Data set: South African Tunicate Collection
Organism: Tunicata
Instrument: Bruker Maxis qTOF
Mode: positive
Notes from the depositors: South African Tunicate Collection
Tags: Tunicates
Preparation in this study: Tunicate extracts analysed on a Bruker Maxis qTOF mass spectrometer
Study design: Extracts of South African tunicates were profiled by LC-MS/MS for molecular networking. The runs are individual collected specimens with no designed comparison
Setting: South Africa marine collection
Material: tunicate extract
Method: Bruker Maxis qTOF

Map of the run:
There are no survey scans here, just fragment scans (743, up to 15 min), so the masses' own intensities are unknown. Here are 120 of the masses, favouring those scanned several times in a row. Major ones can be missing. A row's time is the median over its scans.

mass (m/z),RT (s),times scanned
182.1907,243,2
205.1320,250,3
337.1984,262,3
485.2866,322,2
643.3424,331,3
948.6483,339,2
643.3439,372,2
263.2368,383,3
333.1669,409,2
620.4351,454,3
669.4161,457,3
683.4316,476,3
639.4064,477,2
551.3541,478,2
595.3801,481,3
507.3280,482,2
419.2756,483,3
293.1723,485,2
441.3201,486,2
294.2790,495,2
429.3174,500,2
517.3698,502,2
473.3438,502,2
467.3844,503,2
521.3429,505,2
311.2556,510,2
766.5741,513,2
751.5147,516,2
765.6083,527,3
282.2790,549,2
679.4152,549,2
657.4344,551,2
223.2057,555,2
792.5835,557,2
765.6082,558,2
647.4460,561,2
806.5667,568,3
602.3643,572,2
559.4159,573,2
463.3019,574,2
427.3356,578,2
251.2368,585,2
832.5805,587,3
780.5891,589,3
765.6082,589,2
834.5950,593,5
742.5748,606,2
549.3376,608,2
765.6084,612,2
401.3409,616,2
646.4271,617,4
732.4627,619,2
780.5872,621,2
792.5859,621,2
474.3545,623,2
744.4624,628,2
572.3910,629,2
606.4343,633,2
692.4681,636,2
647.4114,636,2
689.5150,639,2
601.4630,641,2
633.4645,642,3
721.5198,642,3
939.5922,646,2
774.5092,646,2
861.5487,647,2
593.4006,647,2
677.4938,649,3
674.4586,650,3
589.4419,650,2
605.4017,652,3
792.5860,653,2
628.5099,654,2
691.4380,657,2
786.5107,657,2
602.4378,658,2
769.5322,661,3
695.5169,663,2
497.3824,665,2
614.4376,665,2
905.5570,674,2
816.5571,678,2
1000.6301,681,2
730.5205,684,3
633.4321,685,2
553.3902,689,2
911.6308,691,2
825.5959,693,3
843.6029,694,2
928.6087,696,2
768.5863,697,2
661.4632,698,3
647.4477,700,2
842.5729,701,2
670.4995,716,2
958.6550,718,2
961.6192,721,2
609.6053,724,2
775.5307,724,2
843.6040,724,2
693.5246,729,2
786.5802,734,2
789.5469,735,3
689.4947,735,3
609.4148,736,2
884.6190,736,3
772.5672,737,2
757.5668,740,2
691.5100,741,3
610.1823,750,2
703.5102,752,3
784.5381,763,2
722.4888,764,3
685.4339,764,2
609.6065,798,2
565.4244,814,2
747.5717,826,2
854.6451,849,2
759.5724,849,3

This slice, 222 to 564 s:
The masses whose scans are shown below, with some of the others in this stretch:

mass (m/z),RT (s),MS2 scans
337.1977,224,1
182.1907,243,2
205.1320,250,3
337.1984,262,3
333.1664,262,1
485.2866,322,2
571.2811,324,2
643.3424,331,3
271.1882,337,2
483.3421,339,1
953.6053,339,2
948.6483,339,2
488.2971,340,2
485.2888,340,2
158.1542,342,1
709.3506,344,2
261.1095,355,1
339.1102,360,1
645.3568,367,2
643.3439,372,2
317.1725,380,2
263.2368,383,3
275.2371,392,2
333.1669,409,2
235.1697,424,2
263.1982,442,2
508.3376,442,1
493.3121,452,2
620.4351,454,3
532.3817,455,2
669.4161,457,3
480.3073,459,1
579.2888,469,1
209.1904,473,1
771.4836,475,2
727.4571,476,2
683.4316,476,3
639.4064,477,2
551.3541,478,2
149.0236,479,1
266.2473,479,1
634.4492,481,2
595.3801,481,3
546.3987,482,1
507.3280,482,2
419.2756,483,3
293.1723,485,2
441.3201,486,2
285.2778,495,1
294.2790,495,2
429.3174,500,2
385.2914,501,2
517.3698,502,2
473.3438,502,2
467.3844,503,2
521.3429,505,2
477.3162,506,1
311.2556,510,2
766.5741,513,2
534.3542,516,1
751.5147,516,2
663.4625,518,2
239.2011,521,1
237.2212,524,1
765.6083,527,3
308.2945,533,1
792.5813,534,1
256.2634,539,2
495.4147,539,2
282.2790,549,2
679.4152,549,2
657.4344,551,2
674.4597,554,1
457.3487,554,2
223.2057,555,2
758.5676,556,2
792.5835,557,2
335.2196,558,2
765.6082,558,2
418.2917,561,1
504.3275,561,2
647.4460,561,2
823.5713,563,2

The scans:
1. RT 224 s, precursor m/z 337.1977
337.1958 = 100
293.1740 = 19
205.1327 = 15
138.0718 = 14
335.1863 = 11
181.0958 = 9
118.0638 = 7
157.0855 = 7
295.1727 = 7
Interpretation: Ion formula probably C15H25N6O3+.

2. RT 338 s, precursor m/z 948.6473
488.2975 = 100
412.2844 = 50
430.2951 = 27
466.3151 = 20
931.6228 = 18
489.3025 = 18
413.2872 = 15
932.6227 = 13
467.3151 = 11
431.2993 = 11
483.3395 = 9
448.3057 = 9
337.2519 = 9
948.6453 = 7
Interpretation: Tentatively glycocholic acid, CC(CCC(=O)NCC(=O)O)C1CCC2C3C(O)CC4CC(O)CCC4(C)C3CC(O)C12C or a related isomer (C26H43NO6, [2M+NH4]+). Another ion of the same compound would help confirm this.
Peak formulas, by exact mass: 483.3395 C33H43N2O+ | 931.6228 C52H87N2O12+ (NH3 lost) | 932.6227 C51H86N3O12+ (CH4 lost) | 948.6453 C52H90N3O12+ (precursor)

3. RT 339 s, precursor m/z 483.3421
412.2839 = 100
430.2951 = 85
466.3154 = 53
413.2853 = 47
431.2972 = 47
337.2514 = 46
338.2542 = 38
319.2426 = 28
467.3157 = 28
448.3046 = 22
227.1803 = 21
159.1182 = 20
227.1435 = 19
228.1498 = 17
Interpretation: Comes out with scan 2, and together they fit one molecule, C26H43NO6, as [2M+NH4]+ there and [M+NH4]+ here. glycocholic acid, CC(CCC(=O)NCC(=O)O)C1CCC2C3C(O)CC4CC(O)CCC4(C)C3CC(O)C12C or a close isomer (C26H43NO6, [M+NH4]+).
Structure candidates for C26H43NO6 [M+NH4]+, most likely first: glycocholic acid, CC(CCC(=O)NCC(=O)O)C1CCC2C3C(O)CC4CC(O)CCC4(C)C3CC(O)C12C: 0.44 | CC(CCC(=O)NCC(=O)O)C1CCC2C3(O)CCC4CC(O)CCC4(C)C3CC(O)C12C: 0.07 | CC(CCC(=O)NCC(=O)O)C1CCC2C3CC(O)C4CC(O)CCC4(C)C3CC(O)C12C: 0.04 | other: 0.45
Peak formulas, by exact mass: 159.1182 C12H15+ | 227.1435 C16H19O+ | 227.1803 C17H23+ | 319.2426 C24H31+ | 338.2542 C16H36NO6+ | 412.2839 C26H38NO3+ | 430.2951 C26H40NO4+ (2 H2O + NH3 lost) | 448.3046 C26H42NO5+ (H2O + NH3 lost) | 466.3154 C26H44NO6+ (NH3 lost) | 467.3157 C25H43N2O6+ (CH4 lost)

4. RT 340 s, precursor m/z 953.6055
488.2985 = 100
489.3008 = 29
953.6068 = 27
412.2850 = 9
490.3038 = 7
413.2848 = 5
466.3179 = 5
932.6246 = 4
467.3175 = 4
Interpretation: Comes out with scan 3, and the two masses fit one molecule, C26H43NO6, as [M+NH4]+ there and [2M+Na]+ here. The ion is then C52H86N2NaO12+.

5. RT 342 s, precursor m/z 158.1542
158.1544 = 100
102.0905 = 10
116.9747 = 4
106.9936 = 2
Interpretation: Ion C9H20NO+, likely [M+H]+ of C9H19NO; structure open.
Peak formulas, by exact mass: 102.0905 C5H12NO+ (C4H8 lost) | 158.1544 C9H20NO+ (precursor)

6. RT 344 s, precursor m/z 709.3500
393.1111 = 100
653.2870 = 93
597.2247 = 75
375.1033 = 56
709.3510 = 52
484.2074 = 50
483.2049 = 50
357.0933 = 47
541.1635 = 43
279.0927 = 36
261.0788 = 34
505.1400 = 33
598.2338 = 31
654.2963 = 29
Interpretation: Precursor loses C4H8 to 653.2870.

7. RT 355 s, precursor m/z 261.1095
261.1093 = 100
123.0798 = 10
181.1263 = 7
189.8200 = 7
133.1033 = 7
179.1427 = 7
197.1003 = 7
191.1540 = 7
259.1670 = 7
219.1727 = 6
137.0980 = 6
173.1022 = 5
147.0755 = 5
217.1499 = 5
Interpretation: Ion formula probably C13H18NaO4+.

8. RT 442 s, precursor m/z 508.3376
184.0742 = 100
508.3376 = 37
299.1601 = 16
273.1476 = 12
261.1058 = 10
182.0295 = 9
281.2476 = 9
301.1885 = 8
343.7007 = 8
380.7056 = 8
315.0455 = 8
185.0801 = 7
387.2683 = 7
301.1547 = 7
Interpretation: Probably LPC 17:1, C25H50NO7P, as [M+H]+.
Peak formulas, by exact mass: 184.0742 C5H15NO4P+ | 281.2476 C18H33O2+ | 299.1601 C12H28O6P+ | 387.2683 C21H40O4P+ | 508.3376 C25H51NO7P+ (precursor)

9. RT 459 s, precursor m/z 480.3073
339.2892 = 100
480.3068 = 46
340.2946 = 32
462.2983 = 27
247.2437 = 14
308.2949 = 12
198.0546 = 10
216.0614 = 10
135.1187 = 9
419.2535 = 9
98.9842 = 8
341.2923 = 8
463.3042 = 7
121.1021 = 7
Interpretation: Fragments are those of a lysophosphatidylethanolamine. Mass fits LPE 18:1, C23H46NO7P, as [M+H]+.
Peak formulas, by exact mass: 98.9842 H4O4P+ | 121.1021 C9H13+ | 247.2437 C18H31+ | 308.2949 C20H38NO+ | 339.2892 C21H39O3+ | 419.2535 C21H40O6P+ (C2H7NO lost) | 462.2983 C23H45NO6P+ (H2O lost) | 480.3068 C23H47NO7P+ (precursor)

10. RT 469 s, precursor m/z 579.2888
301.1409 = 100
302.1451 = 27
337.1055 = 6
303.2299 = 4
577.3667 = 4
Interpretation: Ion formula C32H44NaO8+; adduct and structure open.
Peak formulas, by exact mass: 301.1409 C16H22NaO4+ | 303.2299 C18H32NaO2+

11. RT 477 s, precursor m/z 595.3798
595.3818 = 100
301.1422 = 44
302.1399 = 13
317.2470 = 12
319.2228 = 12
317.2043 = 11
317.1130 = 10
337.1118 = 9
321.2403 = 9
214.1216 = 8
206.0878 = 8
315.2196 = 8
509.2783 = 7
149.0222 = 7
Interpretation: Tentatively CCCCCCCCCc1ccc(OCCOCCOCCOCCOCCOCCOCCOCCO)cc1 (C31H56O9, [M+Na]+). Another ion of the same compound would help confirm this.
Peak formulas, by exact mass: 149.0222 C6H6NaO3+ | 315.2196 C17H31O5+ | 319.2228 C18H32NaO3+ | 321.2403 C18H34NaO3+ | 595.3818 C31H56NaO9+ (precursor)

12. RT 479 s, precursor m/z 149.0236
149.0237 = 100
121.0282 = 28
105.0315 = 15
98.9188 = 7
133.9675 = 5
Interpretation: Ion formula C8H5O3+; adduct and structure open.
Peak formulas, by exact mass: 121.0282 C7H5O2+ (CO lost) | 149.0237 C8H5O3+ (precursor)

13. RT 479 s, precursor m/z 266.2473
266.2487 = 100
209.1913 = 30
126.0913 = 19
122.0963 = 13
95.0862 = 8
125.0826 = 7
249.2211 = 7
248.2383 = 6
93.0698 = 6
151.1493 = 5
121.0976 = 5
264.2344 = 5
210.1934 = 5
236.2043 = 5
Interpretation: Ion formula C17H32NO+; adduct and structure open.
Peak formulas, by exact mass: 93.0698 C7H9+ | 95.0862 C7H11+ | 122.0963 C8H12N+ | 126.0913 C7H12NO+ | 151.1493 C11H19+ | 209.1913 C14H25O+ (C3H7N lost) | 248.2383 C17H30N+ (H2O lost) | 249.2211 C17H29O+ (NH3 lost) | 266.2487 C17H32NO+ (precursor)

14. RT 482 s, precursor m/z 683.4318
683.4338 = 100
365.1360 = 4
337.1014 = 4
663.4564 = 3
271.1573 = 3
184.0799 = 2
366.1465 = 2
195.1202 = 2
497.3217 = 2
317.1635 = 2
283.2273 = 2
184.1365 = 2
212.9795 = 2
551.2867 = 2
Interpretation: Ion formula probably C35H64NaO11+. Another ion of the same compound would help confirm this.

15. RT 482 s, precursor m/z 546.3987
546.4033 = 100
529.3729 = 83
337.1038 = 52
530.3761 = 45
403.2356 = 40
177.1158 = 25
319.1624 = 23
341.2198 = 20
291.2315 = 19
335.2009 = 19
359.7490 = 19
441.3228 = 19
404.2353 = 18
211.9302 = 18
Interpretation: Ion formula probably C29H56NO8+. The call may need more than this one scan.

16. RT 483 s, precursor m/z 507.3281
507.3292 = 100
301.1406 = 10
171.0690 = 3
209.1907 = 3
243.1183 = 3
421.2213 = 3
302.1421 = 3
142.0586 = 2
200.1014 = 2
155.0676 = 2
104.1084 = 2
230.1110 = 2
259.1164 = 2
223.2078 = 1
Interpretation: Ion formula probably C29H47O7+.

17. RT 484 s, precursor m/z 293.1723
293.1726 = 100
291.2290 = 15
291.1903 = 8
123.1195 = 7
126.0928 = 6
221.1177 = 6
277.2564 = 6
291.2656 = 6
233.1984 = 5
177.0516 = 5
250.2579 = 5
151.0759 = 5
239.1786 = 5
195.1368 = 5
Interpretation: Ion formula probably C17H25O4+. This scan alone may not settle the call.

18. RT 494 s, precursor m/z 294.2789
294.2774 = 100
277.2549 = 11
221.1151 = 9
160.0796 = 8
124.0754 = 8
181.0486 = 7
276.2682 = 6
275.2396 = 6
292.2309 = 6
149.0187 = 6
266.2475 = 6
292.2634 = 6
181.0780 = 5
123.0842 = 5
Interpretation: Ion formula probably C19H36NO+.

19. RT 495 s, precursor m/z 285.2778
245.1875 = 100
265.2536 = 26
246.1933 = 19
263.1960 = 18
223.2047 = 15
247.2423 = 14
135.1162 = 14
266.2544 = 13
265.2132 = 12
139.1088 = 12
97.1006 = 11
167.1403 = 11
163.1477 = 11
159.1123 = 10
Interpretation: Fragments with one fitting formula: 97.1006 C7H13+.

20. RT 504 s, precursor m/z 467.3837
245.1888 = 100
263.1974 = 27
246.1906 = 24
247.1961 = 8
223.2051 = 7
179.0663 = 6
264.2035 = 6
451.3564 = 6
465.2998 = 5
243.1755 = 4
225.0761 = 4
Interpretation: Ion formula probably C30H52NaO2+.
Peak formulas, by exact mass: 243.1755 C17H23O+ | 263.1974 C15H28NaO2+ | 451.3564 C29H48NaO2+ (CH4 lost)

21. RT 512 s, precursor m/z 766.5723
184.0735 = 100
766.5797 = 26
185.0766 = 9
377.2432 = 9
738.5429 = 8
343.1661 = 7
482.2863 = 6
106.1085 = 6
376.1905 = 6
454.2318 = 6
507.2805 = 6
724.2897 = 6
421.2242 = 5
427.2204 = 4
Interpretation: [M+H]+ of PC O-36:5, C44H80NO7P (rule-based lipid annotation).
Peak formulas, by exact mass: 184.0735 C5H15NO4P+ | 343.1661 C17H28O5P+ | 738.5429 C42H77NO7P+ (C2H4 lost) | 766.5797 C44H81NO7P+ (precursor)

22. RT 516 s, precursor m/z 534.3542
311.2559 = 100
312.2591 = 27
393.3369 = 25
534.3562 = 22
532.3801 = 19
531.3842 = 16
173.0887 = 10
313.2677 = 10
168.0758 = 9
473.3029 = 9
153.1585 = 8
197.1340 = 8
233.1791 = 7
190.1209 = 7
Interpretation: Ion formula probably C27H53NO7P+.

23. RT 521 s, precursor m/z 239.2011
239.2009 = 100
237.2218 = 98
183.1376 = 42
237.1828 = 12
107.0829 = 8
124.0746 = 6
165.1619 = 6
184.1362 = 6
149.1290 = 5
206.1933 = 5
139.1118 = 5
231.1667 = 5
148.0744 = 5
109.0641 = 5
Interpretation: Ion formula probably C15H27O2+.

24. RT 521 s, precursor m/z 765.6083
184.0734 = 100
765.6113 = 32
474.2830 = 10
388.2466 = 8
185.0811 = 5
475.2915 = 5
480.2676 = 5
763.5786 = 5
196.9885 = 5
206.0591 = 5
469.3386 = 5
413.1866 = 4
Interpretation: Tentatively the lipid PC 33:0 (C41H82NO8P, [M+NH4]+).
Peak formulas, by exact mass: 184.0734 C5H15NO4P+ | 185.0811 C9H13O4+ | 469.3386 C22H50N2O6P+ | 765.6113 C41H86N2O8P+ (precursor)

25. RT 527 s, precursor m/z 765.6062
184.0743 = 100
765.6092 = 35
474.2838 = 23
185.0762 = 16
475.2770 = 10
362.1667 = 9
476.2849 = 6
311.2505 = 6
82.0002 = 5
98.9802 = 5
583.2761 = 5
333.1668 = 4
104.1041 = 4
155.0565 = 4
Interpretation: Ion C41H86N2O8P+, likely [M+NH4]+ of C41H82NO8P; structure open. This scan alone may not settle the call.
Peak formulas, by exact mass: 184.0743 C5H15NO4P+ | 765.6092 C41H86N2O8P+ (precursor)

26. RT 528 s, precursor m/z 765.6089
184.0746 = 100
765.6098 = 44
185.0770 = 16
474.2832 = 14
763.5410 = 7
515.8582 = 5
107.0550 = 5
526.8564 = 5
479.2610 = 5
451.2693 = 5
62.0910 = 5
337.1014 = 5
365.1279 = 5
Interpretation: Ion C41H86N2O8P+, likely [M+NH4]+ of C41H82NO8P; structure open.

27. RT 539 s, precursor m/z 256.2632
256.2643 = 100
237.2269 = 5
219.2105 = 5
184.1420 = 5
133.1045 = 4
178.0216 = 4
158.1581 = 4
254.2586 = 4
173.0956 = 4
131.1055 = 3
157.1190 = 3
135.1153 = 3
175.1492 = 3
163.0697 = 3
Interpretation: Ion formula probably C16H34NO+. This scan alone may not settle the call.

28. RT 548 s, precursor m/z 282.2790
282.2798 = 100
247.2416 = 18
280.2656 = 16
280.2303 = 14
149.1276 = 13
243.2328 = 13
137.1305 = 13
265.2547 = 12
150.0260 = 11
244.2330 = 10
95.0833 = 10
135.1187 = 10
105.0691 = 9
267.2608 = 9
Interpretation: Ion formula C18H36NO+; adduct and structure open.

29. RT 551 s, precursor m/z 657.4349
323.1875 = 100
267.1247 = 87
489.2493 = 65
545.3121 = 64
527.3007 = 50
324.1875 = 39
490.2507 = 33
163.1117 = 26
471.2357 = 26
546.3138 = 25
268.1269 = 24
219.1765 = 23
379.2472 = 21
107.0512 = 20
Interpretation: Tentatively CC(C)(C)c1cc(CCC(=O)OCC(CO)(CO)COC(=O)CCc2cc(C(C)(C)C)c(O)c(C(C)(C)C)c2)cc(C(C)(C)C)c1O (C39H60O8, [M+H]+).
Structure candidates for C39H60O8 [M+H]+, most likely first: CC(C)(C)c1cc(CCC(=O)OCC(CO)(CO)COC(=O)CCc2cc(C(C)(C)C)c(O)c(C(C)(C)C)c2)cc(C(C)(C)C)c1O: 0.57 | CC(C)(C)c1cc(CCC(=O)OCC(C)(COC(=O)CCc2cc(C(C)(C)C)c(O)c(C(C)(C)C)c2)C(O)O)cc(C(C)(C)C)c1O: 0.04 | other: 0.39
Peak formulas, by exact mass: 163.1117 C11H15O+ | 219.1765 C15H23O+ | 267.1247 C14H19O5+ | 323.1875 C18H27O5+ | 379.2472 C22H35O5+ | 471.2357 C27H35O7+ | 489.2493 C27H37O8+ | 527.3007 C31H43O7+ | 545.3121 C31H45O8+

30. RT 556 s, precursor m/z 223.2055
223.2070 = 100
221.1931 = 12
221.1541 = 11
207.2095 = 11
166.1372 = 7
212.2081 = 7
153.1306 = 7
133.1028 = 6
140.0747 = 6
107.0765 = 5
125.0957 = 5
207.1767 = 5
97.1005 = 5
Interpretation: Ion formula probably C15H27O+.

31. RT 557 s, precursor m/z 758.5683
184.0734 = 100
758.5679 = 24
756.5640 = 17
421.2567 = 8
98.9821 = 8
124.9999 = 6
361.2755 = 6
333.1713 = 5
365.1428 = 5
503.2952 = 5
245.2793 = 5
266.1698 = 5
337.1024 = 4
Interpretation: [M+H]+ of PC 34:2, C42H80NO8P (rule-based lipid annotation).
Peak formulas, by exact mass: 124.9999 C2H6O4P+ | 184.0734 C5H15NO4P+ | 333.1713 C19H25O5+ | 361.2755 C23H37O3+

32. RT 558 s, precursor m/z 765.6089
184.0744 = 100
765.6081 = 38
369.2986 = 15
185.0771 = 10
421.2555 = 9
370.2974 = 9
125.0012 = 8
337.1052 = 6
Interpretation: Tentatively the lipid PC 33:0 (C41H82NO8P, [M+NH4]+).
Peak formulas, by exact mass: 125.0012 C2H6O4P+ | 184.0744 C5H15NO4P+ | 369.2986 C22H41O4+ | 370.2974 C21H40NO4+ | 765.6081 C41H86N2O8P+ (precursor)

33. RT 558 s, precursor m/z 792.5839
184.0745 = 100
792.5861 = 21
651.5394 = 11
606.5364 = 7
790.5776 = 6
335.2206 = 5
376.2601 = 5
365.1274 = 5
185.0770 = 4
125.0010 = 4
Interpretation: Ion C46H83NO7P+, likely [M+H]+ of C46H82NO7P; structure open.
Peak formulas, by exact mass: 125.0010 C2H6O4P+ | 184.0745 C5H15NO4P+ | 335.2206 C20H31O4+ | 376.2601 C19H39NO4P+ | 651.5394 C43H71O4+ | 792.5861 C46H83NO7P+ (precursor)

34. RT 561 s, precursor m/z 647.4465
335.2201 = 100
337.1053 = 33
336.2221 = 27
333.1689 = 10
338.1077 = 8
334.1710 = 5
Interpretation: Ion formula C36H64NaO8+; adduct and structure open.

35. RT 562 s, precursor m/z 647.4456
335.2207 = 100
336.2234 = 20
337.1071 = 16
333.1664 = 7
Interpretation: Ion formula C36H64NaO8+; adduct and structure open.

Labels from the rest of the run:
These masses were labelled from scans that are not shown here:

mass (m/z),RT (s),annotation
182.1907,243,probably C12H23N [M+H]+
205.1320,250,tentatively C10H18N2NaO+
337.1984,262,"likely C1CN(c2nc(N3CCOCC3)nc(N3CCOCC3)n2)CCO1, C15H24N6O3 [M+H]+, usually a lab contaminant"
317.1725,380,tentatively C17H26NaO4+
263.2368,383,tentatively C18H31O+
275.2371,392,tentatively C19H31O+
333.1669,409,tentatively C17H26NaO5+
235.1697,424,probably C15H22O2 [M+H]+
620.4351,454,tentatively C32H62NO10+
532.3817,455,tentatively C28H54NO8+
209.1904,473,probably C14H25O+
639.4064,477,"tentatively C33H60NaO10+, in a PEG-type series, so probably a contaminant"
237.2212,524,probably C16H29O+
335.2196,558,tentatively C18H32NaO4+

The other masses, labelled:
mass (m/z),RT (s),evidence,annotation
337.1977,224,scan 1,tentatively C15H25N6O3+
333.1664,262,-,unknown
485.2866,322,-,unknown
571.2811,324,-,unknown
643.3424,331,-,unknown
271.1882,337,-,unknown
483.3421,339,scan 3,"glycocholic acid or an isomer, C26H43NO6 [M+NH4]+"
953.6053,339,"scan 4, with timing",probably [2M+Na]+ of the molecule that gives 483.3421 (glycocholic acid or an isomer)
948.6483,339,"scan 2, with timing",probably [2M+NH4]+ of the molecule that gives 483.3421 (glycocholic acid or an isomer)
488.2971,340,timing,probably [M+Na]+ of the molecule that gives 483.3421 (glycocholic acid or an isomer)
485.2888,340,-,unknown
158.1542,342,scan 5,probably C9H19NO [M+H]+
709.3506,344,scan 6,unknown
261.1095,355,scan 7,tentatively C13H18NaO4+
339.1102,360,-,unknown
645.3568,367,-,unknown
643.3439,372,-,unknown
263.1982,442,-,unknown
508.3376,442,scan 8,"likely LPC 17:1, C25H50NO7P [M+H]+"
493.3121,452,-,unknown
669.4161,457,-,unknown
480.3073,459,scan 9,"LPE 18:1, C23H46NO7P [M+H]+"
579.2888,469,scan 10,C32H44NaO8+
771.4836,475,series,"probably a PEG-type polymer or detergent, in a series with steps of C2H4O"
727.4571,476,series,"probably a PEG-type polymer or detergent, in a series with steps of C2H4O"
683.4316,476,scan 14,"tentatively C35H64NaO11+, in a PEG-type series, so probably a contaminant"
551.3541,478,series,"probably a PEG-type polymer or detergent, in a series with steps of C2H4O"
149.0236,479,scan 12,C8H5O3+
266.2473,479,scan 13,C17H32NO+
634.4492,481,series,"probably a PEG-type polymer or detergent, in a series with steps of C2H4O"
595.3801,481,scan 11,"tentatively CCCCCCCCCc1ccc(OCCOCCOCCOCCOCCOCCOCCOCCO)cc1, C31H56O9 [M+Na]+, usually a lab contaminant"
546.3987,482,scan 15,"tentatively C29H56NO8+, in a PEG-type series, so probably a contaminant"
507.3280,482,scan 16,"tentatively C29H47O7+, in a PEG-type series, so probably a contaminant"
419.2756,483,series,"probably a PEG-type polymer or detergent, in a series with steps of C2H4O"
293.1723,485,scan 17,tentatively C17H25O4+
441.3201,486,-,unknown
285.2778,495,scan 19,unknown
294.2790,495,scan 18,tentatively C19H36NO+
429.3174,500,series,"probably a PEG-type polymer or detergent, in a series with steps of C2H4O"
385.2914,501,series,"probably a PEG-type polymer or detergent, in a series with steps of C2H4O"
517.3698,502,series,"probably a PEG-type polymer or detergent, in a series with steps of C2H4O"
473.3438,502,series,"probably a PEG-type polymer or detergent, in a series with steps of C2H4O"
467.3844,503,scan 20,tentatively C30H52NaO2+
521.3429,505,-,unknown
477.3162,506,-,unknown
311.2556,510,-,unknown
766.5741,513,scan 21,"PC O-36:5, C44H80NO7P [M+H]+"
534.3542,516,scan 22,tentatively C27H53NO7P+
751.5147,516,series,"probably a PEG-type polymer or detergent, in a series with steps of C2H4O"
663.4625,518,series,"probably a PEG-type polymer or detergent, in a series with steps of C2H4O"
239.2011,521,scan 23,tentatively C15H27O2+
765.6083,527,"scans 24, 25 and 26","tentatively PC 33:0, C41H82NO8P [M+NH4]+"
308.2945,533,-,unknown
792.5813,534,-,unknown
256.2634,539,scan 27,tentatively C16H34NO+
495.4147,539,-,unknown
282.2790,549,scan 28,probably C18H36NO+
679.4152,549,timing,"probably [M+Na]+ of the molecule that gives 657.4344 (C39H60O8), usually a lab contaminant"
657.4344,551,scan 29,"tentatively CC(C)(C)c1cc(CCC(=O)OCC(CO)(CO)COC(=O)CCc2cc(C(C)(C)C)c(O)c(C(C)(C)C)c2)cc(C(C)(C)C)c1O, C39H60O8 [M+H]+, usually a lab contaminant"
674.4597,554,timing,"probably [M+NH4]+ of the molecule that gives 657.4344 (C39H60O8), usually a lab contaminant"
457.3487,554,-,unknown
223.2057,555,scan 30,tentatively C15H27O+
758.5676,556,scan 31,"PC 34:2, C42H80NO8P [M+H]+"
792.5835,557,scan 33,probably C46H82NO7P [M+H]+
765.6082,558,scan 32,"tentatively PC 33:0, C41H82NO8P [M+NH4]+"
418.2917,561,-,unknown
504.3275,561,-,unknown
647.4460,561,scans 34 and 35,C36H64NaO8+
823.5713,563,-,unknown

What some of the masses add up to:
- At 339 s, 4 masses probably come from one molecule, glycocholic acid or an isomer (C26H43NO6): 483.3421 [M+NH4]+, 488.2971 [M+Na]+, 953.6053 [2M+Na]+ and 948.6483 [2M+NH4]+.
- At 551 s, 3 masses probably come from one molecule, tentatively CC(C)(C)c1cc(CCC(=O)OCC(CO)(CO)COC(=O)CCc2cc(C(C)(C)C)c(O)c(C(C)(C)C)c2)cc(C(C)(C)C)c1O (C39H60O8), usually a lab contaminant: 657.4344 [M+H]+, 679.4152 [M+Na]+ and 674.4597 [M+NH4]+.